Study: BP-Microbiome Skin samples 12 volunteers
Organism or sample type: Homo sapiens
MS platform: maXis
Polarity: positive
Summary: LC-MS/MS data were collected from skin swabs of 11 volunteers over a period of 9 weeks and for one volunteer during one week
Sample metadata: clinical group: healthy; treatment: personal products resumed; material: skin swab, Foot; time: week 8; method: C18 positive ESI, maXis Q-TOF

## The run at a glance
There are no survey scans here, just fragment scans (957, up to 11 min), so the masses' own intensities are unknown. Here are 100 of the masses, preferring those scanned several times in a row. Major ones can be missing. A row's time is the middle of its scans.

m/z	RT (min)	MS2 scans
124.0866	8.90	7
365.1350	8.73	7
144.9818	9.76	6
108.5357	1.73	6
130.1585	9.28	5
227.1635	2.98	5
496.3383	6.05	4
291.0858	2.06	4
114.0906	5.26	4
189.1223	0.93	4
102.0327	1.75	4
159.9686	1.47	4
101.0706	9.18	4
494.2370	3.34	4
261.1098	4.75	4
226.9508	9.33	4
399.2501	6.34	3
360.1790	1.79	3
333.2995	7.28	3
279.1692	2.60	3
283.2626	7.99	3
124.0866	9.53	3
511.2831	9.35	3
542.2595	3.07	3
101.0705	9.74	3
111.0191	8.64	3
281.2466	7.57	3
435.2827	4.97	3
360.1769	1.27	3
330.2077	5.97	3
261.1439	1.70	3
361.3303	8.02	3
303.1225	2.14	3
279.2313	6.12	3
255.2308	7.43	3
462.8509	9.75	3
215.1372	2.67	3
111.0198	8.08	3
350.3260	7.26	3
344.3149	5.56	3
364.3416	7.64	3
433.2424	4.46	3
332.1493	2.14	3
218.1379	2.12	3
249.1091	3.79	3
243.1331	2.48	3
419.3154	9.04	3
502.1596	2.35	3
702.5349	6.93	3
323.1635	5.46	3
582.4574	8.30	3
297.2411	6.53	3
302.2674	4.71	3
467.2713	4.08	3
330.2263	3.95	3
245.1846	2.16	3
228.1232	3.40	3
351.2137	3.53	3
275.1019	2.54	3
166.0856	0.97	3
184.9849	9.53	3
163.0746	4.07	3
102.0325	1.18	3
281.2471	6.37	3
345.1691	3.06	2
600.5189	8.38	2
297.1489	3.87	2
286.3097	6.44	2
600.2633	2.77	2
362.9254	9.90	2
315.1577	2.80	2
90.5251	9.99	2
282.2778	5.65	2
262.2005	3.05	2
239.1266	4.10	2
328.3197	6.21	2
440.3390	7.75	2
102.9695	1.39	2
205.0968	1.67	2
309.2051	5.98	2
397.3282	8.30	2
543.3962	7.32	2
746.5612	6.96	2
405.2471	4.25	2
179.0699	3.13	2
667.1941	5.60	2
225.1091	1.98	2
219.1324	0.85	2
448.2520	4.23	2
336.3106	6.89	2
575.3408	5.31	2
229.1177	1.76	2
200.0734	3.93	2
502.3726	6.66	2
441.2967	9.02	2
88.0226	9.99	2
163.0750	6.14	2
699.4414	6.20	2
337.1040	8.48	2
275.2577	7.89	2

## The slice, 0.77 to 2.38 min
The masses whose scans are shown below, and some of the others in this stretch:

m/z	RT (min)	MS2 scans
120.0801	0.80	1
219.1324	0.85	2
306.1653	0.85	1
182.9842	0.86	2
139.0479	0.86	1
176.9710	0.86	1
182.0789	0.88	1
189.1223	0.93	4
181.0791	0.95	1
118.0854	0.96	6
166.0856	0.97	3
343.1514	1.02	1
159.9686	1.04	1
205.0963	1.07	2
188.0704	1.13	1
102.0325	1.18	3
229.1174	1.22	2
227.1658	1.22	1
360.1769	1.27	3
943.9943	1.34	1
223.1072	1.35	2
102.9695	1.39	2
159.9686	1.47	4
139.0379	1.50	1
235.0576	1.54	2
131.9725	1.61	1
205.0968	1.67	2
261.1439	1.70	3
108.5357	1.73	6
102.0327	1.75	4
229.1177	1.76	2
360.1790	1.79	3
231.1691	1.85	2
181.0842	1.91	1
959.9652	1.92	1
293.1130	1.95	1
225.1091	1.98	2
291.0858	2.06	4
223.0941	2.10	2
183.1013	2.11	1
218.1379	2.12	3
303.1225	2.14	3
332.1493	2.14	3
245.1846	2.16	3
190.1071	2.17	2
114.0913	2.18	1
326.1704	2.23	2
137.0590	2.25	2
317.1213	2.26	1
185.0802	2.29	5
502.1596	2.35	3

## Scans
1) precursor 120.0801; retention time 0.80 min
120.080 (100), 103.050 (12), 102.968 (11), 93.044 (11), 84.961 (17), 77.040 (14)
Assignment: Tentative composition C8H10N+.

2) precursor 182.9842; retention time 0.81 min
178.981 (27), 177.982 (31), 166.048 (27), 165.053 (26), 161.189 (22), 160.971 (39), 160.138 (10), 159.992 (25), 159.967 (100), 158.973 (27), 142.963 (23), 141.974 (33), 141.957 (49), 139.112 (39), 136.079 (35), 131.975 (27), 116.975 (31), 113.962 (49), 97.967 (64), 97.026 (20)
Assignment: Reads as inorganic or metal-containing ion. This scan alone may not settle the call. Confidence 0.78.

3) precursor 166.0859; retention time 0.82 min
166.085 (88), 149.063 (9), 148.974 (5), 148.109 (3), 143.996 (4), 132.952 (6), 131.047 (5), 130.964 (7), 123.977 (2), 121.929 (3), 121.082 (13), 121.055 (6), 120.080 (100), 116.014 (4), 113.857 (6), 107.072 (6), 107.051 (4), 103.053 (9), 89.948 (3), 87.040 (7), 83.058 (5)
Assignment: C9H12NO2+; most likely C9H11NO2 as [M+H]+. No structure assigned. This scan alone may not settle the call. Confidence 0.83.
Peaks: 166.085 = C9H12NO2+ precursor; 120.080 = C8H10N+ (CH2O2 lost); 103.053 = C8H7+ (CH5NO2 lost)
Chance of each structure: Phenylalanine, NC(Cc1ccccc1)C(=O)O as [M+H]+: 8%; Cinnamic acid, O=C(O)C=Cc1ccccc1 as [M+NH4]+: 3%; not listed: 89%

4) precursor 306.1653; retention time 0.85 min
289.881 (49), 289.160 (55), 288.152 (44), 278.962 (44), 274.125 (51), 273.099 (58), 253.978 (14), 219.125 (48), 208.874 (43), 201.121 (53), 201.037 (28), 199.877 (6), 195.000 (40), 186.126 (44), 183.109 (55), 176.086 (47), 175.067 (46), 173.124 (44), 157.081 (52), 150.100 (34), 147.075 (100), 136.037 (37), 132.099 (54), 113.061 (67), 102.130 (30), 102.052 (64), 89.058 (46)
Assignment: Losses from the precursor: H2O to 288.152. Fragments with one fitting formula: 113.061 C6H9O2+, 89.058 C4H9O2+. Commonly read as 89.058 (polyethylene glycol unit), though other structures fit.

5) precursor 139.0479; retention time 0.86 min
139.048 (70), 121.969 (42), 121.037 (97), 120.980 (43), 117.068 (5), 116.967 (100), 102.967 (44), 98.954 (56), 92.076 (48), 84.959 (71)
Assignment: Reads as inorganic or metal-containing ion. This scan alone may not settle the call. Confidence 0.76.

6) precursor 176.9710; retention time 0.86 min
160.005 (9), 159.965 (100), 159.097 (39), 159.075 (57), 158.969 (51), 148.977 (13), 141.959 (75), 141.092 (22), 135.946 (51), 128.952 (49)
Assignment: Tentative composition CH7O6P2+. Some main peaks are unassigned, so the spectrum may be mixed.

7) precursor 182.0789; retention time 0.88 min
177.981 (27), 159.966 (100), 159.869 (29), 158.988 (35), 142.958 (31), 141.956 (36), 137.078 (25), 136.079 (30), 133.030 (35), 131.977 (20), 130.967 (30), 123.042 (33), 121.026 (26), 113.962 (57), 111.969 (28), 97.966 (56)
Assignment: Reads as inorganic or metal-containing ion. This scan alone may not settle the call. Confidence 0.77.

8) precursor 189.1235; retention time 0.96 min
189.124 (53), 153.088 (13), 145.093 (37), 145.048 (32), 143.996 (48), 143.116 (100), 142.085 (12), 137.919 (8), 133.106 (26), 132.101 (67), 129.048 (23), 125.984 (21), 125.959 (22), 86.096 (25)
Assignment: C8H17N2O3+; most likely C8H16N2O3 as [M+H]+. No structure assigned.

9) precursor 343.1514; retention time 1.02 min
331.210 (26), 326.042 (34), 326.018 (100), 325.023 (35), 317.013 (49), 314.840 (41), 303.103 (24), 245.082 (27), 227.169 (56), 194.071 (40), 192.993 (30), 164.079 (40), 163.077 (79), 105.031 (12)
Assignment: Tentative composition C20H23O5+. This scan alone may not settle the call. Some main peaks are unassigned, so the spectrum may be mixed.

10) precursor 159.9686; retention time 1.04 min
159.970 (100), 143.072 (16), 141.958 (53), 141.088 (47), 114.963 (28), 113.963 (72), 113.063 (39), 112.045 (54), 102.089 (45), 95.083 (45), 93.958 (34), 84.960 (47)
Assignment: Tentative composition C4H2NO4S+. This scan alone may not settle the call. Some main peaks are unassigned, so the spectrum may be mixed.

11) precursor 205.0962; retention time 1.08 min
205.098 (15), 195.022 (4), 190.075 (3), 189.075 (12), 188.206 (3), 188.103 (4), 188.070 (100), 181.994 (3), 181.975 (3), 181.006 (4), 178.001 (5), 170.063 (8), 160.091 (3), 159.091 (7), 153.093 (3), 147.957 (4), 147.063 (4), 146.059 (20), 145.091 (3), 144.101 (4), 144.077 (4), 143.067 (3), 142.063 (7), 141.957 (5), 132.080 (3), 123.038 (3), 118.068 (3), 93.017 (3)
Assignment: [M+H]+ of C11H12N2O2, probably Tryptophan, NC(Cc1c[nH]c2ccccc12)C(=O)O. Confidence 0.87. Likely class: Indoles and derivatives. This scan alone may not settle the call.
Peaks: 205.098 = C11H13N2O2+ precursor; 188.070 = C11H10NO2+ (NH3 lost); 159.091 = C10H11N2+ tryptophan immonium; 146.059 = C9H8NO+ (C2H5NO lost)
Chance of each structure for C11H12N2O2 [M+H]+: Tryptophan, NC(Cc1c[nH]c2ccccc12)C(=O)O: 87%; not listed: 13%

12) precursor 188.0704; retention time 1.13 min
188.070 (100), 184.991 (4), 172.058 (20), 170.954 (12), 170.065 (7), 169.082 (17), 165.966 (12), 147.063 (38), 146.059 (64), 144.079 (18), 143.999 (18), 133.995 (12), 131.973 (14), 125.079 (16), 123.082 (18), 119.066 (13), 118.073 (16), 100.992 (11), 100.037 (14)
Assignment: Elutes with scan 11, and together they fit one molecule, C11H12N2O2, as [M+H]+ there and [M+H-NH3]+ here. So this ion is probably C11H10NO2+.

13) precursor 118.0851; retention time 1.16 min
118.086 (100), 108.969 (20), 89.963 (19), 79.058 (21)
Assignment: Tentative composition C5H12NO2+. This scan alone may not settle the call.

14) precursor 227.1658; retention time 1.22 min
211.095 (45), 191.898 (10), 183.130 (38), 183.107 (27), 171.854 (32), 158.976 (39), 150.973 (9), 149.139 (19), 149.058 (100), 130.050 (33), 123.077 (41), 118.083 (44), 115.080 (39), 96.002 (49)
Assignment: Fragments with one fitting formula: 149.139 C5H17N4O+.

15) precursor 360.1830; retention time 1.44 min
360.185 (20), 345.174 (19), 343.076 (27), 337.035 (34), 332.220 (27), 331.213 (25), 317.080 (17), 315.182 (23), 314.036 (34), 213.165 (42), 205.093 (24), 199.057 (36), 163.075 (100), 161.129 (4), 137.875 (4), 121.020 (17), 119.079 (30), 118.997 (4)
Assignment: Tentative composition C20H26NO5+. This scan alone may not settle the call.

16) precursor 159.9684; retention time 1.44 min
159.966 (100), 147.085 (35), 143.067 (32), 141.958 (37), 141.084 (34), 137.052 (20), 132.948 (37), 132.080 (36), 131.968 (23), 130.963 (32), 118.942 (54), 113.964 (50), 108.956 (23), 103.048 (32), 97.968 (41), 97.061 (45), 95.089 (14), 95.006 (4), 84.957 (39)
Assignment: Losses from the precursor: H2O to 141.958, CH2O2 to 113.964.

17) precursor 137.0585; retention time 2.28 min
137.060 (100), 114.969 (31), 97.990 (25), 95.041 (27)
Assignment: Tentative composition C8H9O2+. This scan alone may not settle the call.

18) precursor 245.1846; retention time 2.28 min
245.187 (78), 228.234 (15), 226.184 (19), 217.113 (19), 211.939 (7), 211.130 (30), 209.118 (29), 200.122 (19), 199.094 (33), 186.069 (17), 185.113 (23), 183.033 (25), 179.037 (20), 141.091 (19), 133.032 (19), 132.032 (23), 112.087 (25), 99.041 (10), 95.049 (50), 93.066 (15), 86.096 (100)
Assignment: Tentative composition C12H25N2O3+. This scan alone may not settle the call.

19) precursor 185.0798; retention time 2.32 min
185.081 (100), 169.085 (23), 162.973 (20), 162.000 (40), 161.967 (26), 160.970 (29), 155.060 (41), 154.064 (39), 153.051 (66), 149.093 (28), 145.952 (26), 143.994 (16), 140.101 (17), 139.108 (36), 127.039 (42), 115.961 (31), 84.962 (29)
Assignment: The ion is C9H13O4+. This scan alone may not settle the call. Some main peaks are unassigned, so the spectrum may be mixed.

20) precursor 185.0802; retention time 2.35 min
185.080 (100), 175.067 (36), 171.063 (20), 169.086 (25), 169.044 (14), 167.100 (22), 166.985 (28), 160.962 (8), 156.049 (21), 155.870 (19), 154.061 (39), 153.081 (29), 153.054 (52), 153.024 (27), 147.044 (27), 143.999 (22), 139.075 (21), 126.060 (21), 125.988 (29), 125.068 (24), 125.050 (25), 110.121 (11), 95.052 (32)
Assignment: Tentative composition C9H13O4+. This scan alone may not settle the call. Some main peaks are unassigned, so the spectrum may be mixed.

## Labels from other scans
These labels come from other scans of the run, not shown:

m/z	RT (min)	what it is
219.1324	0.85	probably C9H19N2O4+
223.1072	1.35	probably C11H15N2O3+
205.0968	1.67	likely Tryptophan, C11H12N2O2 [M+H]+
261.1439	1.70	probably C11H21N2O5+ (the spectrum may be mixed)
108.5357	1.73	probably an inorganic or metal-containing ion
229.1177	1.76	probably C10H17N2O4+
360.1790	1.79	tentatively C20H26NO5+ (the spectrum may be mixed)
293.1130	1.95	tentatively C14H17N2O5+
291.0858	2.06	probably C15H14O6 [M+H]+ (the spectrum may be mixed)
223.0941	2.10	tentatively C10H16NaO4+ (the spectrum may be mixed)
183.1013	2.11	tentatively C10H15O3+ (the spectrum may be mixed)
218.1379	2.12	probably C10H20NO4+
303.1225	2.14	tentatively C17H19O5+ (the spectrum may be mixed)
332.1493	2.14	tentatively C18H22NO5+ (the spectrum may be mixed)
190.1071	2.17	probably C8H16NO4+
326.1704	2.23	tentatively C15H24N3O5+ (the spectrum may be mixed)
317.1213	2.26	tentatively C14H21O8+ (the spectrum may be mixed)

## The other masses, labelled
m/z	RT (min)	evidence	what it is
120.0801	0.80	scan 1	tentatively C8H10N+
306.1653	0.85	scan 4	unknown
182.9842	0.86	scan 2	probably an inorganic or metal-containing ion
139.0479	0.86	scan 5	probably an inorganic or metal-containing ion
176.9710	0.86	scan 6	tentatively CH7O6P2+ (the spectrum may be mixed)
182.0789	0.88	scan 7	probably an inorganic or metal-containing ion
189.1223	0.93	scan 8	probably C8H16N2O3 [M+H]+
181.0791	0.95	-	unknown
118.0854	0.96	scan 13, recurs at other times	tentatively C5H12NO2+ (perhaps background, or a peak's tail)
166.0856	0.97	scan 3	probably C9H11NO2 [M+H]+
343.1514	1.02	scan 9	tentatively C20H23O5+ (the spectrum may be mixed)
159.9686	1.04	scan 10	tentatively C4H2NO4S+ (the spectrum may be mixed)
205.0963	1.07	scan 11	likely Tryptophan, C11H12N2O2 [M+H]+
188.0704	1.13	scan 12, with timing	probably [M+H-NH3]+ of the molecule that gives 205.0963 (likely Tryptophan)
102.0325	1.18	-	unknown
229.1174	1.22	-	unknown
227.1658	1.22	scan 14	unknown
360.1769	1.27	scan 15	tentatively C20H26NO5+
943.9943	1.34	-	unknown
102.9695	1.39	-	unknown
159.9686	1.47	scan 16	unknown
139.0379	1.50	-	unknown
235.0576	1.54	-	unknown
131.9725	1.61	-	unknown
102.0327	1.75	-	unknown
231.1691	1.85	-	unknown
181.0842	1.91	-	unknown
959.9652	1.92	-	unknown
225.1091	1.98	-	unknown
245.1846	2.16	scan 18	tentatively C12H25N2O3+
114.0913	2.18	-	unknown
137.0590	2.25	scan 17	tentatively C8H9O2+
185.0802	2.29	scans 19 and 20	probably C9H13O4+ (the spectrum may be mixed)
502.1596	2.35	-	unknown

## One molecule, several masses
- At 1.07 min, 2 masses probably come from one molecule, likely Tryptophan (C11H12N2O2): 205.0963 [M+H]+ and 188.0704 [M+H-NH3]+.